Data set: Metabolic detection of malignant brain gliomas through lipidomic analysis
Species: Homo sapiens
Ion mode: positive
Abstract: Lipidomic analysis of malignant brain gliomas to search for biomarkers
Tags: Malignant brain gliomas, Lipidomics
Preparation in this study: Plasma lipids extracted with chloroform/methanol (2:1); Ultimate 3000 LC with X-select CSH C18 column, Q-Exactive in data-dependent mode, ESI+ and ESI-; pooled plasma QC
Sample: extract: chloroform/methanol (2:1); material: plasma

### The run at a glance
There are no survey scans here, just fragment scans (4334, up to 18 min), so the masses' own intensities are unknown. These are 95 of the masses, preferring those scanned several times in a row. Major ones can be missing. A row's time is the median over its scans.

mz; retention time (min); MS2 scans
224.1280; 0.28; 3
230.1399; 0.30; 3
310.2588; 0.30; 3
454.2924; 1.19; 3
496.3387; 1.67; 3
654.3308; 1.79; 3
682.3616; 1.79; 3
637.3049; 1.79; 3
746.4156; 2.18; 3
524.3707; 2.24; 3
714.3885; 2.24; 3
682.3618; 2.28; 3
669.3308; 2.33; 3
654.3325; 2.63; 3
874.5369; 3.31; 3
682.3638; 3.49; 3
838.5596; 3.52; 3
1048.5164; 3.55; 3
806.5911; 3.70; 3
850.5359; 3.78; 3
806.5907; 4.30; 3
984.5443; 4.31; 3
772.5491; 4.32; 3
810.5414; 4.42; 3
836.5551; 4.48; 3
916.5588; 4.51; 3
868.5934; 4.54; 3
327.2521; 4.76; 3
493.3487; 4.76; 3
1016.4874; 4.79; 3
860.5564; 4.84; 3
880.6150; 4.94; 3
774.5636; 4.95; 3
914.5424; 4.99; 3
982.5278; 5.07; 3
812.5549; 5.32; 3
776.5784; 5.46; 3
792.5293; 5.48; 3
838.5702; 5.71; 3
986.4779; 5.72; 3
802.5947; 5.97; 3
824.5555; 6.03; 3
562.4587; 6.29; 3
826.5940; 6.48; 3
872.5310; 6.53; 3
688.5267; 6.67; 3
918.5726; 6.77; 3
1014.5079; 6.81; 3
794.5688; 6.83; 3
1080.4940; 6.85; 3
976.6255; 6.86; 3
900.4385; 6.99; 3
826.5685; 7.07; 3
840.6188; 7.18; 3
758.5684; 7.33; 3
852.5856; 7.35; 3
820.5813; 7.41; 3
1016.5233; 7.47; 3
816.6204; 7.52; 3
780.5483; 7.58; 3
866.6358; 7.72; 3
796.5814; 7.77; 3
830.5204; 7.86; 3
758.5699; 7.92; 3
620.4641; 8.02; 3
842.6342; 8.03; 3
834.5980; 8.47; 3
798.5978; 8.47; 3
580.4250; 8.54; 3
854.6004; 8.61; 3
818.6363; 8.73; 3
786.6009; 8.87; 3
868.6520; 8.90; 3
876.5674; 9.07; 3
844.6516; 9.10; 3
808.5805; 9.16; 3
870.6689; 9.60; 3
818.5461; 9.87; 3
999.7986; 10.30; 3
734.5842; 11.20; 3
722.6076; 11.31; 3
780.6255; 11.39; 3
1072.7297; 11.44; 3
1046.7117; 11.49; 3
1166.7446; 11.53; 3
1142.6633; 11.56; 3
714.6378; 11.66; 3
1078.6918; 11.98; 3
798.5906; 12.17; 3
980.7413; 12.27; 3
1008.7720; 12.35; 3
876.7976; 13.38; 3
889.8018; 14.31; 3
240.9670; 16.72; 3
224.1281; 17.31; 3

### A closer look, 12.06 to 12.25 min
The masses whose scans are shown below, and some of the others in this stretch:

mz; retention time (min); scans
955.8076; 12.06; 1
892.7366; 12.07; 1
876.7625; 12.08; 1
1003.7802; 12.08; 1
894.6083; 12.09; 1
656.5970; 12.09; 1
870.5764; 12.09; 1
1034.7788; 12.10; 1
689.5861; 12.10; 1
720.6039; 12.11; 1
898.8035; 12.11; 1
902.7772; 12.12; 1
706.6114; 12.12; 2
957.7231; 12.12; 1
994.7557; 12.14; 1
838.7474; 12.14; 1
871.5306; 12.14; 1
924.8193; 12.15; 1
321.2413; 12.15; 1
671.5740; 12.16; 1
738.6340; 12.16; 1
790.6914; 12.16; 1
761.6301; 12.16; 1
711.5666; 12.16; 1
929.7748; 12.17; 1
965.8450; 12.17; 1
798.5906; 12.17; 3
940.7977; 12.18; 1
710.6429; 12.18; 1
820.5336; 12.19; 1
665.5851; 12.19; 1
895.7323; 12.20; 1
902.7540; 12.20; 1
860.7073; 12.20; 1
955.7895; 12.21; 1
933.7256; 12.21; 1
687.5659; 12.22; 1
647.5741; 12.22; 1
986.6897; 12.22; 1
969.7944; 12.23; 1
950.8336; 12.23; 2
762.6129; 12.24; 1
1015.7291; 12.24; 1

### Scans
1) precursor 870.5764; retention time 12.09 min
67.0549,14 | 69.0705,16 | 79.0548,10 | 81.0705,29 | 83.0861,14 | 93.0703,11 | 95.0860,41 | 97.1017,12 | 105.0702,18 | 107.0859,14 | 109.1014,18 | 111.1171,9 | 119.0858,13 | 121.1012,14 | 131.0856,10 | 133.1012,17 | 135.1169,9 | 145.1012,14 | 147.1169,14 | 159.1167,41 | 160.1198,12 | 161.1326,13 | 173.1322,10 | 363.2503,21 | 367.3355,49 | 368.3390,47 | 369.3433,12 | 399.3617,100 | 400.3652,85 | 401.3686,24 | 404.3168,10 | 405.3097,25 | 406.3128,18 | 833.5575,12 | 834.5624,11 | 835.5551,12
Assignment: Losses from the precursor: 2 H2O to 834.5624. Fragments with one fitting formula: 161.1326 C12H17+, 159.1167 C12H15+, 147.1169 C11H15+, 145.1012 C11H13+, 135.1169 C10H15+, 133.1012 C10H13+, 131.0856 C10H11+, 121.1012 C9H13+, 119.0858 C9H11+, 111.1171 C8H15+, 109.1014 C8H13+, 107.0859 C8H11+, 105.0702 C8H9+, 97.1017 C7H13+, 95.0860 C7H11+, 93.0703 C7H9+, 83.0861 C6H11+, 81.0705 C6H9+, 79.0548 C6H7+, 69.0705 C5H9+, 67.0549 C5H7+.

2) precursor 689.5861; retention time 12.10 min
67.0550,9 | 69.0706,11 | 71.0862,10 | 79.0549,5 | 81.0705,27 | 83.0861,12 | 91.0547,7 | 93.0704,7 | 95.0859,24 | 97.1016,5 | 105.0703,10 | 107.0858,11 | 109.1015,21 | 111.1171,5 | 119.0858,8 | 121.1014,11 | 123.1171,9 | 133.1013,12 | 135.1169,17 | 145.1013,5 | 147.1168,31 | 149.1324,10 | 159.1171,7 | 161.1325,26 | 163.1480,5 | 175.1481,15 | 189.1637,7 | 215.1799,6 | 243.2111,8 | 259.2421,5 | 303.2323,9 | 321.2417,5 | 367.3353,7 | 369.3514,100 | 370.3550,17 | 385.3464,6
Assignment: Likely the lipid CE 20:4;O (C47H76O3, [M+H]+).
Peak assignments: 67.0550 C5H7+; 69.0706 C5H9+; 71.0862 C5H11+; 79.0549 C6H7+; 81.0705 C6H9+; 83.0861 C6H11+; 91.0547 C7H7+; 93.0704 C7H9+; 95.0859 C7H11+; 97.1016 C7H13+; 105.0703 C8H9+; 107.0858 C8H11+; 109.1015 C8H13+; 111.1171 C8H15+; 119.0858 C9H11+; 121.1014 C9H13+; 123.1171 C9H15+; 133.1013 C10H13+; 135.1169 C10H15+; 145.1013 C11H13+; 147.1168 C11H15+; 149.1324 C11H17+; 159.1171 C12H15+; 161.1325 C12H17+; 163.1480 C12H19+; 175.1481 C13H19+; 189.1637 C14H21+; 215.1799 C16H23+; 243.2111 C18H27+; 259.2421 C19H31+; 303.2323 C20H31O2+; 321.2417 C20H33O3+; 367.3353 C27H43+; 369.3514 C27H45+; 385.3464 C27H45O+

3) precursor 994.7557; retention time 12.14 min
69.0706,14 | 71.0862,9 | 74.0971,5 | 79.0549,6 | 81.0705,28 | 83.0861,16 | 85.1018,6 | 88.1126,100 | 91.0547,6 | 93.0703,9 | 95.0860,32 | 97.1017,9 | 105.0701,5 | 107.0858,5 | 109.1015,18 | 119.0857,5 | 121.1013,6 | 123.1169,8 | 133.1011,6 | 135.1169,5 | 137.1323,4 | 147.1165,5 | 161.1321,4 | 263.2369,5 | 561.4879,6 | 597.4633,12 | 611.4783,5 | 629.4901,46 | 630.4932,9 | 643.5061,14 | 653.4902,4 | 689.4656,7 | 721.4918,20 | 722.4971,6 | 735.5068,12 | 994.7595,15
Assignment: Fragments with one fitting formula: 135.1169 C10H15+, 133.1011 C10H13+, 123.1169 C9H15+, 121.1013 C9H13+, 119.0857 C9H11+, 109.1015 C8H13+, 107.0858 C8H11+, 97.1017 C7H13+, 95.0860 C7H11+, 93.0703 C7H9+, 91.0547 C7H7+, 88.1126 C5H14N+, 85.1018 C6H13+, 83.0861 C6H11+, 81.0705 C6H9+, 79.0549 C6H7+, 71.0862 C5H11+, 69.0706 C5H9+.

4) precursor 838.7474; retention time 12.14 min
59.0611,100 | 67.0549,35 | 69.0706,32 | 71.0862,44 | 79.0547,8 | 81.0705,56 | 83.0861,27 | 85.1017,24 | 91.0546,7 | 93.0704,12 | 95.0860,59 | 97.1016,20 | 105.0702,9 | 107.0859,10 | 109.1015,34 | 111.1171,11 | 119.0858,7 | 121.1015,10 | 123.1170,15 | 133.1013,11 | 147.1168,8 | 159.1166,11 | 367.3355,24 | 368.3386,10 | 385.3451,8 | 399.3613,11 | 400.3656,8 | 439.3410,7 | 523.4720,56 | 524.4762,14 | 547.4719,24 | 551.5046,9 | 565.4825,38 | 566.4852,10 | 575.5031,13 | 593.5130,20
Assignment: Ion C51H100NO7+, likely [M+NH4]+ of C51H96O7; structure open.
Peak assignments: 67.0549 C5H7+; 69.0706 C5H9+; 71.0862 C5H11+; 79.0547 C6H7+; 81.0705 C6H9+; 83.0861 C6H11+; 85.1017 C6H13+; 91.0546 C7H7+; 93.0704 C7H9+; 95.0860 C7H11+; 97.1016 C7H13+; 105.0702 C8H9+; 107.0859 C8H11+; 109.1015 C8H13+; 111.1171 C8H15+; 119.0858 C9H11+; 121.1015 C9H13+; 123.1170 C9H15+; 133.1013 C10H13+; 147.1168 C11H15+; 159.1166 C12H15+; 367.3355 C27H43+; 385.3451 C27H45O+; 399.3613 C28H47O+; 439.3410 C26H47O5+; 523.4720 C33H63O4+; 551.5046 C35H67O4+; 565.4825 C35H65O5+; 593.5130 C37H69O5+

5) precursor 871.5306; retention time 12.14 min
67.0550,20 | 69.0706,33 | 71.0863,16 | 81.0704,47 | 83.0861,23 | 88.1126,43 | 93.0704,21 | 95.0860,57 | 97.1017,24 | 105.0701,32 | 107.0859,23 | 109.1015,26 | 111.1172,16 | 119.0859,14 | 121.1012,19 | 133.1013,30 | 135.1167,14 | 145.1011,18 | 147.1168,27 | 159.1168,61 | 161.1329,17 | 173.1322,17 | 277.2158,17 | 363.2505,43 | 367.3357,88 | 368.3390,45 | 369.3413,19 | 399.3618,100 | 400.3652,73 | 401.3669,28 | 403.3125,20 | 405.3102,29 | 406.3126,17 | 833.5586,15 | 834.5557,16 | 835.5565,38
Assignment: Losses from the precursor: HCl to 835.5565. Fragments with one fitting formula: 161.1329 C12H17+, 159.1168 C12H15+, 147.1168 C11H15+, 145.1011 C11H13+, 135.1167 C10H15+, 133.1013 C10H13+, 121.1012 C9H13+, 119.0859 C9H11+, 111.1172 C8H15+, 109.1015 C8H13+, 107.0859 C8H11+, 105.0701 C8H9+, 97.1017 C7H13+, 95.0860 C7H11+, 93.0704 C7H9+, 88.1126 C5H14N+, 83.0861 C6H11+, 81.0704 C6H9+, 71.0863 C5H11+, 69.0706 C5H9+, 67.0550 C5H7+.

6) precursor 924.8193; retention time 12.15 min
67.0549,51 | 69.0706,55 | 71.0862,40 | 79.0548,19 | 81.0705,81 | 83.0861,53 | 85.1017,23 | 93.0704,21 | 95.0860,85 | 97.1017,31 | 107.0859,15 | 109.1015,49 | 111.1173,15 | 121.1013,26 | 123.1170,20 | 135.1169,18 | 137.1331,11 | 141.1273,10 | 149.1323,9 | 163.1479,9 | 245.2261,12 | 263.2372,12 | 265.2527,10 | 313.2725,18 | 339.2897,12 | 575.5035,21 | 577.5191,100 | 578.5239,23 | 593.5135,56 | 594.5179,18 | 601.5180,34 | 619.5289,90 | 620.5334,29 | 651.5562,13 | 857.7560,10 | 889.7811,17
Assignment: Fragments with one fitting formula: 163.1479 C12H19+, 149.1323 C11H17+, 137.1331 C10H17+, 135.1169 C10H15+, 123.1170 C9H15+, 121.1013 C9H13+, 111.1173 C8H15+, 109.1015 C8H13+, 107.0859 C8H11+, 97.1017 C7H13+, 95.0860 C7H11+, 93.0704 C7H9+, 85.1017 C6H13+, 83.0861 C6H11+, 81.0705 C6H9+, 79.0548 C6H7+, 71.0862 C5H11+, 69.0706 C5H9+, 67.0549 C5H7+.

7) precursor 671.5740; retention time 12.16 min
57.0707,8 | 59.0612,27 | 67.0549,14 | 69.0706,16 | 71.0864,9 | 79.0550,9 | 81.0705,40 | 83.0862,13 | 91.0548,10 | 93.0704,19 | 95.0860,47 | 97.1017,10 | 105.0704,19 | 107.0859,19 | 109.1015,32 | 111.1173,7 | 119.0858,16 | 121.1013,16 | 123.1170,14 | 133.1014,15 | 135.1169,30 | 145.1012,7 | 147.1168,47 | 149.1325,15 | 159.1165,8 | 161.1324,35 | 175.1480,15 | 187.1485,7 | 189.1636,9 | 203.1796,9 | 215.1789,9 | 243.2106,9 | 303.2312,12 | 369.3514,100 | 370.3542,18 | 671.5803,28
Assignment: Tentative composition C47H75O2+. Another ion of the same compound would help confirm this.
Peak assignments: 57.0707 C4H9+; 67.0549 C5H7+; 69.0706 C5H9+; 71.0864 C5H11+; 79.0550 C6H7+; 81.0705 C6H9+; 83.0862 C6H11+; 91.0548 C7H7+; 93.0704 C7H9+; 95.0860 C7H11+; 97.1017 C7H13+; 105.0704 C8H9+; 107.0859 C8H11+; 109.1015 C8H13+; 111.1173 C8H15+; 119.0858 C9H11+; 121.1013 C9H13+; 123.1170 C9H15+; 133.1014 C10H13+; 135.1169 C10H15+; 145.1012 C11H13+; 147.1168 C11H15+; 149.1325 C11H17+; 159.1165 C12H15+; 161.1324 C12H17+; 175.1480 C13H19+; 187.1485 C14H19+; 189.1636 C14H21+; 203.1796 C15H23+; 215.1789 C16H23+; 243.2106 C18H27+; 303.2312 C20H31O2+; 369.3514 C27H45+; 671.5803 C47H75O2+ precursor

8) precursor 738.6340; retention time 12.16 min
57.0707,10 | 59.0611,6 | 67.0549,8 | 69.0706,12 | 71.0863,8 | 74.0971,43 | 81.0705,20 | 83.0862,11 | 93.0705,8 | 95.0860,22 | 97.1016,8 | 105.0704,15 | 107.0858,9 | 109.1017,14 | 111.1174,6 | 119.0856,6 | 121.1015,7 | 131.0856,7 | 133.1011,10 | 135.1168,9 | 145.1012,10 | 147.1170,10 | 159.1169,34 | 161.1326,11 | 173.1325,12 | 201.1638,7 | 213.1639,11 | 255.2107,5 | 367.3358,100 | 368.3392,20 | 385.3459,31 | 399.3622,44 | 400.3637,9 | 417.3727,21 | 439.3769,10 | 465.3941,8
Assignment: Tentative composition C48H84NO4+. A better scan would help confirm this.
Peak assignments: 57.0707 C4H9+; 67.0549 C5H7+; 69.0706 C5H9+; 71.0863 C5H11+; 81.0705 C6H9+; 83.0862 C6H11+; 93.0705 C7H9+; 95.0860 C7H11+; 97.1016 C7H13+; 105.0704 C8H9+; 107.0858 C8H11+; 109.1017 C8H13+; 111.1174 C8H15+; 119.0856 C9H11+; 121.1015 C9H13+; 131.0856 C10H11+; 133.1011 C10H13+; 135.1168 C10H15+; 145.1012 C11H13+; 147.1170 C11H15+; 159.1169 C12H15+; 161.1326 C12H17+; 173.1325 C13H17+; 201.1638 C15H21+; 213.1639 C16H21+; 255.2107 C19H27+; 367.3358 C27H43+; 385.3459 C27H45O+; 399.3622 C28H47O+; 417.3727 C28H49O2+; 439.3769 C27H51O4+; 465.3941 C29H53O4+

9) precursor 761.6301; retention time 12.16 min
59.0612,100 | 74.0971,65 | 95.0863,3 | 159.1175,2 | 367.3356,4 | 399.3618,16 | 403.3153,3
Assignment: Fragments with one fitting formula: 74.0971 C4H12N+, 59.0612 C2H7N2+.

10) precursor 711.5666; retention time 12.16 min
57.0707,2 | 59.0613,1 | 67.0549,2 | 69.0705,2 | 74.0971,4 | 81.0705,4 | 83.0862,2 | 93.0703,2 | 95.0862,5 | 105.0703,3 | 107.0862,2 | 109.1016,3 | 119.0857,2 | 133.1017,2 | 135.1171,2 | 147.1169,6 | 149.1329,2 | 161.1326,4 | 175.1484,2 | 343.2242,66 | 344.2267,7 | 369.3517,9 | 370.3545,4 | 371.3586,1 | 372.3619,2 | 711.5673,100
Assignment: Appears at about the same time as scan 2, and together they fit one molecule, C47H76O3, as [M+H]+ there and [M+Na]+ here. Tentatively the lipid CE 20:4;O (C47H76O3, [M+Na]+).
Peak assignments: 81.0705 C6H9+; 95.0862 C7H11+; 109.1016 C8H13+; 147.1169 C11H15+; 161.1326 C12H17+; 343.2242 C20H32NaO3+; 711.5673 C47H76NaO3+ precursor

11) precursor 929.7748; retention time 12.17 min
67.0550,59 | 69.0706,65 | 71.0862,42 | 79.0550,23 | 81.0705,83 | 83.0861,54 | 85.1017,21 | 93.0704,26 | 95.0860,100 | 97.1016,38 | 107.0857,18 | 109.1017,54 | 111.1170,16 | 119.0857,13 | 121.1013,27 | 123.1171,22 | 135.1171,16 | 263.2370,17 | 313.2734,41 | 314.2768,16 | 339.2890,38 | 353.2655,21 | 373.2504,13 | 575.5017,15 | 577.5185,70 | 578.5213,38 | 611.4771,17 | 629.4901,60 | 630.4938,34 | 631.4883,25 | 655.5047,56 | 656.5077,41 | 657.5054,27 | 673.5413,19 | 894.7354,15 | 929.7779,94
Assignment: Fragments with one fitting formula: 135.1171 C10H15+, 123.1171 C9H15+, 121.1013 C9H13+, 119.0857 C9H11+, 111.1170 C8H15+, 109.1017 C8H13+, 107.0857 C8H11+, 97.1016 C7H13+, 95.0860 C7H11+, 93.0704 C7H9+, 85.1017 C6H13+, 83.0861 C6H11+, 81.0705 C6H9+, 79.0550 C6H7+, 71.0862 C5H11+, 69.0706 C5H9+, 67.0550 C5H7+.

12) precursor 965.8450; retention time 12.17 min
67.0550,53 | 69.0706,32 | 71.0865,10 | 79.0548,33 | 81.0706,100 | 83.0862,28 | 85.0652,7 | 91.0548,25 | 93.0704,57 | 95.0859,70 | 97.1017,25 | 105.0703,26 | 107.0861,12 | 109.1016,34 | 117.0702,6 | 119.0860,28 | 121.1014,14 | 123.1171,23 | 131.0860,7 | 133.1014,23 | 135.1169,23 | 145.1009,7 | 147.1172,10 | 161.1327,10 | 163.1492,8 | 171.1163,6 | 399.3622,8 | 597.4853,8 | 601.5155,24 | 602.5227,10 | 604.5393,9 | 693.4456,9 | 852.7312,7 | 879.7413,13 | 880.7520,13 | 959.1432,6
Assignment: Tentative composition C58H113N2O8+. Another ion of the same compound would help confirm this.
Peak assignments: 67.0550 C5H7+; 69.0706 C5H9+; 71.0865 C5H11+; 79.0548 C6H7+; 81.0706 C6H9+; 83.0862 C6H11+; 85.0652 C5H9O+; 91.0548 C7H7+; 93.0704 C7H9+; 95.0859 C7H11+; 97.1017 C7H13+; 105.0703 C8H9+; 107.0861 C8H11+; 109.1016 C8H13+; 117.0702 C9H9+; 119.0860 C9H11+; 121.1014 C9H13+; 123.1171 C9H15+; 131.0860 C10H11+; 133.1014 C10H13+; 135.1169 C10H15+; 145.1009 C11H13+; 147.1172 C11H15+; 161.1327 C12H17+; 163.1492 C12H19+; 171.1163 C13H15+; 399.3622 C28H47O+; 597.4853 C34H65N2O6+; 601.5155 C34H69N2O6+; 852.7312 C51H98NO8+; 879.7413 C52H99N2O8+ loss of C6H14; 880.7520 C52H100N2O8+•

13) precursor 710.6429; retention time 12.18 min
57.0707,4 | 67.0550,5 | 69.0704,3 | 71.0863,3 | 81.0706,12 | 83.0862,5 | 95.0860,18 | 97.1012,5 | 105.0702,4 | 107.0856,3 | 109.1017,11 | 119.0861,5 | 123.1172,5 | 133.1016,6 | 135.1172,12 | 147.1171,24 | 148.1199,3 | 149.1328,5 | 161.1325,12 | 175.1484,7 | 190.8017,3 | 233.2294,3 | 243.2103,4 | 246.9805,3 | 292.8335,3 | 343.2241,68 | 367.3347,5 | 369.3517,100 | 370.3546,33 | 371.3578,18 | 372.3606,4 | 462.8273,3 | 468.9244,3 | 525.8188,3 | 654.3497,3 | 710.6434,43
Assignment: Tentatively the lipid CE 20:2;O (C47H80O3, [M+NH4]+).
Peak assignments: 57.0707 C4H9+; 67.0550 C5H7+; 81.0706 C6H9+; 83.0862 C6H11+; 95.0860 C7H11+; 97.1012 C7H13+; 105.0702 C8H9+; 109.1017 C8H13+; 119.0861 C9H11+; 123.1172 C9H15+; 133.1016 C10H13+; 135.1172 C10H15+; 147.1171 C11H15+; 149.1328 C11H17+; 161.1325 C12H17+; 175.1484 C13H19+; 367.3347 C27H43+; 369.3517 C27H45+; 710.6434 C47H84NO3+ precursor

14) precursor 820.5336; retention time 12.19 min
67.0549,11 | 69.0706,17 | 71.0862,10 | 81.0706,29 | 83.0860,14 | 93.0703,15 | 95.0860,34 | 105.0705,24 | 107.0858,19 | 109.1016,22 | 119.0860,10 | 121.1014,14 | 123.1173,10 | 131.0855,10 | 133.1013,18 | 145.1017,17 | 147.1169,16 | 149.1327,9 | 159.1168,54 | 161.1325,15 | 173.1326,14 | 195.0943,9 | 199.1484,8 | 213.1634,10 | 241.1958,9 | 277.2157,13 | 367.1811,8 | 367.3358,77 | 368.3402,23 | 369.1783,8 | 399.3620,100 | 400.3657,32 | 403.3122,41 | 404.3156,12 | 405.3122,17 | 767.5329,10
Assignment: Fragments with one fitting formula: 173.1326 C13H17+, 161.1325 C12H17+, 159.1168 C12H15+, 149.1327 C11H17+, 147.1169 C11H15+, 145.1017 C11H13+, 133.1013 C10H13+, 131.0855 C10H11+, 123.1173 C9H15+, 121.1014 C9H13+, 119.0860 C9H11+, 109.1016 C8H13+, 107.0858 C8H11+, 105.0705 C8H9+, 95.0860 C7H11+, 93.0703 C7H9+, 83.0860 C6H11+, 81.0706 C6H9+, 71.0862 C5H11+, 69.0706 C5H9+, 67.0549 C5H7+.

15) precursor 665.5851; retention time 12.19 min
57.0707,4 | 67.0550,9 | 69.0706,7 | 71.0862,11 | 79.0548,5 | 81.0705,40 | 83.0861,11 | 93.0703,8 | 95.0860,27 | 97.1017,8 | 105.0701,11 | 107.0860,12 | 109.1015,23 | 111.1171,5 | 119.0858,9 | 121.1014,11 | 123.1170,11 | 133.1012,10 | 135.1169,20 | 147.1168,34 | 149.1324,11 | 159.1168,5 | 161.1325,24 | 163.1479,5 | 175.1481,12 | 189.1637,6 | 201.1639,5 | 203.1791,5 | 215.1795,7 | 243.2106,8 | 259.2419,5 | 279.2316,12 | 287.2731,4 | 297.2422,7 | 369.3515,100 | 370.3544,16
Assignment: Ion C45H77O3+, likely [M+H]+ of C45H76O3; structure open. Class: Steroids and steroid derivatives.
Peak assignments: 57.0707 C4H9+; 67.0550 C5H7+; 69.0706 C5H9+; 71.0862 C5H11+; 79.0548 C6H7+; 81.0705 C6H9+; 83.0861 C6H11+; 93.0703 C7H9+; 95.0860 C7H11+; 97.1017 C7H13+; 105.0701 C8H9+; 107.0860 C8H11+; 109.1015 C8H13+; 111.1171 C8H15+; 119.0858 C9H11+; 121.1014 C9H13+; 123.1170 C9H15+; 133.1012 C10H13+; 135.1169 C10H15+; 147.1168 C11H15+; 149.1324 C11H17+; 159.1168 C12H15+; 161.1325 C12H17+; 163.1479 C12H19+; 175.1481 C13H19+; 189.1637 C14H21+; 201.1639 C15H21+; 203.1791 C15H23+; 215.1795 C16H23+; 243.2106 C18H27+; 259.2419 C19H31+; 279.2316 C18H31O2+; 287.2731 C21H35+; 297.2422 C18H33O3+; 369.3515 C27H45+

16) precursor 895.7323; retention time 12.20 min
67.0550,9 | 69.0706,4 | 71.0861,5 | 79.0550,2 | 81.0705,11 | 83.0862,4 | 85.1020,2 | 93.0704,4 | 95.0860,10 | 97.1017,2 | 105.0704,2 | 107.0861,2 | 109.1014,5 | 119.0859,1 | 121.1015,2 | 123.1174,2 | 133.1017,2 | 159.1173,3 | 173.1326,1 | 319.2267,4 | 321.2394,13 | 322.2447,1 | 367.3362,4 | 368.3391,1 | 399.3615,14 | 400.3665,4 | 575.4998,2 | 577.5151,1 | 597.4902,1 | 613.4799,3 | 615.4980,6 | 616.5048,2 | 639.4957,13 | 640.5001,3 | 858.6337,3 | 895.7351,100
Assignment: Tentative composition C55H100NaO7+.
Peak assignments: 67.0550 C5H7+; 69.0706 C5H9+; 71.0861 C5H11+; 79.0550 C6H7+; 81.0705 C6H9+; 83.0862 C6H11+; 85.1020 C6H13+; 93.0704 C7H9+; 95.0860 C7H11+; 97.1017 C7H13+; 105.0704 C8H9+; 107.0861 C8H11+; 109.1014 C8H13+; 119.0859 C9H11+; 121.1015 C9H13+; 123.1174 C9H15+; 133.1017 C10H13+; 159.1173 C12H15+; 173.1326 C13H17+; 321.2394 C18H34NaO3+; 575.4998 C35H68NaO4+; 577.5151 C35H70NaO4+; 613.4799 C37H66NaO5+; 639.4957 C39H68NaO5+; 895.7351 C55H100NaO7+ precursor

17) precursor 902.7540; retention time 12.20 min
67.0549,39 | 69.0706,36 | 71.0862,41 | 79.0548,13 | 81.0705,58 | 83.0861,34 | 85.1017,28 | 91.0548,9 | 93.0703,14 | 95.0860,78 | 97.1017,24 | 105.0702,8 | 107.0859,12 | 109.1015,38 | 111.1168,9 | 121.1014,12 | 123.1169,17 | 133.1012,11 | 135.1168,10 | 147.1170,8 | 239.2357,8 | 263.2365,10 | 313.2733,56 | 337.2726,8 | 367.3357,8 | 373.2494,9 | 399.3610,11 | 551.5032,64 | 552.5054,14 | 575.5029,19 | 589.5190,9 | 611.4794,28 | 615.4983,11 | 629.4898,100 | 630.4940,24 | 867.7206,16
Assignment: Tentative composition C59H100NO5+. Another ion of the same compound would help confirm this.
Peak assignments: 67.0549 C5H7+; 69.0706 C5H9+; 71.0862 C5H11+; 79.0548 C6H7+; 81.0705 C6H9+; 83.0861 C6H11+; 85.1017 C6H13+; 91.0548 C7H7+; 93.0703 C7H9+; 95.0860 C7H11+; 97.1017 C7H13+; 105.0702 C8H9+; 107.0859 C8H11+; 109.1015 C8H13+; 111.1168 C8H15+; 121.1014 C9H13+; 123.1169 C9H15+; 133.1012 C10H13+; 135.1168 C10H15+; 147.1170 C11H15+; 263.2365 C18H31O+; 313.2733 C19H37O3+; 337.2726 C21H37O3+; 367.3357 C27H43+; 399.3610 C28H47O+; 551.5032 C35H67O4+; 575.5029 C37H67O4+; 589.5190 C38H69O4+; 615.4983 C39H67O5+; 867.7206 C59H95O4+ loss of H2O + NH3

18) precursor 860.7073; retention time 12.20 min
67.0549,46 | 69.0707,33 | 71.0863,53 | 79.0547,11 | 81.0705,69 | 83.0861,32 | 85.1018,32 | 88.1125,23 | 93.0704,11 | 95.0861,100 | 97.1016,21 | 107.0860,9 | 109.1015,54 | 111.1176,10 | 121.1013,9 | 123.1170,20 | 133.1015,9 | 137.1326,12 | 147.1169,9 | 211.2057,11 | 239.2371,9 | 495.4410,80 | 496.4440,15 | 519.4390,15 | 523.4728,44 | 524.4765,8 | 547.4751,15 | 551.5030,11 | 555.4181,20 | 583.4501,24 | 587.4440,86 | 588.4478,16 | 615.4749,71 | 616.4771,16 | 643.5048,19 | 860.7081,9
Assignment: Fragments with one fitting formula: 147.1169 C11H15+, 137.1326 C10H17+, 133.1015 C10H13+, 123.1170 C9H15+, 121.1013 C9H13+, 111.1176 C8H15+, 109.1015 C8H13+, 107.0860 C8H11+, 97.1016 C7H13+, 95.0861 C7H11+, 93.0704 C7H9+, 88.1125 C5H14N+, 85.1018 C6H13+, 83.0861 C6H11+, 81.0705 C6H9+, 79.0547 C6H7+, 71.0863 C5H11+, 69.0707 C5H9+, 67.0549 C5H7+.

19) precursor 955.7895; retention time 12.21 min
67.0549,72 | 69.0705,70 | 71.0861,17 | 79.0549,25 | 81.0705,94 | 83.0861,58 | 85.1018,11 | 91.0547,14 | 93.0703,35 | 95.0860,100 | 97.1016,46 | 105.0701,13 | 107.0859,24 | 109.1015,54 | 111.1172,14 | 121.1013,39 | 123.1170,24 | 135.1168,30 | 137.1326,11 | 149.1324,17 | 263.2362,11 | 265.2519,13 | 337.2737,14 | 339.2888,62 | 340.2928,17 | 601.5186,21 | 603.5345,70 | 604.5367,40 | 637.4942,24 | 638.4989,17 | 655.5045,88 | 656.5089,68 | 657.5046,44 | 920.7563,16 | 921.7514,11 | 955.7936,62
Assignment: Losses from the precursor: H2O + NH3 to 920.7563. Fragments with one fitting formula: 149.1324 C11H17+, 137.1326 C10H17+, 135.1168 C10H15+, 123.1170 C9H15+, 121.1013 C9H13+, 111.1172 C8H15+, 109.1015 C8H13+, 107.0859 C8H11+, 105.0701 C8H9+, 97.1016 C7H13+, 95.0860 C7H11+, 93.0703 C7H9+, 91.0547 C7H7+, 85.1018 C6H13+, 83.0861 C6H11+, 81.0705 C6H9+, 79.0549 C6H7+, 71.0861 C5H11+, 69.0705 C5H9+, 67.0549 C5H7+.

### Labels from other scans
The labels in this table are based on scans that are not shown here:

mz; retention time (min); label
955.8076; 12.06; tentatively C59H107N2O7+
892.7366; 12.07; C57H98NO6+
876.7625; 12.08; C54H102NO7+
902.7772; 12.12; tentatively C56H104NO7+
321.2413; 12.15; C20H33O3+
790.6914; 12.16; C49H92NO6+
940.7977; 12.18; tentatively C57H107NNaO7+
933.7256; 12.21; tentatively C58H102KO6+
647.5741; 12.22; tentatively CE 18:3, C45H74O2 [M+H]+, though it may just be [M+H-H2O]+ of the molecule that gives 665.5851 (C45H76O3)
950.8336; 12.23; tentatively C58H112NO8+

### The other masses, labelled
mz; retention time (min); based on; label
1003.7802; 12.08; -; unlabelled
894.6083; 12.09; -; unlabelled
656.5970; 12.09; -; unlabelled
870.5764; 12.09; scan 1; unlabelled
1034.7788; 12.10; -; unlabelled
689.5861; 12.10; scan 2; likely CE 20:4;O, C47H76O3 [M+H]+
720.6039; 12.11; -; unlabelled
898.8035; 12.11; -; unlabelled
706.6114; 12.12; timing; probably [M+NH4]+ of the molecule that gives 689.5861 (likely CE 20:4;O)
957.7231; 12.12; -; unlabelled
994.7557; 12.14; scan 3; unlabelled
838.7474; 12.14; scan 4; probably C51H96O7 [M+NH4]+
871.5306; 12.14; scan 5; unlabelled
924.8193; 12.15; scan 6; unlabelled
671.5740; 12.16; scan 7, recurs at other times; tentatively C47H75O2+ (perhaps background, or a peak's tail)
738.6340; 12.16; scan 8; tentatively C48H84NO4+
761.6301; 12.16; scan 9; unlabelled
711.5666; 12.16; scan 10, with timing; probably [M+Na]+ of the molecule that gives 689.5861 (likely CE 20:4;O)
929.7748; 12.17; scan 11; unlabelled
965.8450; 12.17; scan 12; tentatively C58H113N2O8+
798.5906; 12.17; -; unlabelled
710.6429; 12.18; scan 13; tentatively CE 20:2;O, C47H80O3 [M+NH4]+
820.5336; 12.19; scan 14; unlabelled
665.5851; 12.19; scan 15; probably C45H76O3 [M+H]+
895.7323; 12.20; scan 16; tentatively C55H100NaO7+
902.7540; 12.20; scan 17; tentatively C59H100NO5+
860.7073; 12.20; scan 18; unlabelled
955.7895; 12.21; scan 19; unlabelled
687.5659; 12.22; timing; probably [M+Na]+ of the molecule that gives 665.5851 (C45H76O3)
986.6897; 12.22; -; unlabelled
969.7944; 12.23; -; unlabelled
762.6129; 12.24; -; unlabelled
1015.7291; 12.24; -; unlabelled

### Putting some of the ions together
- At 12.10 min, 3 masses probably come from one molecule, likely CE 20:4;O (C47H76O3): 689.5861 [M+H]+, 711.5666 [M+Na]+ and 706.6114 [M+NH4]+.
- At 12.19 min, 2 masses probably come from one molecule, C45H76O3: 665.5851 [M+H]+ and 687.5659 [M+Na]+.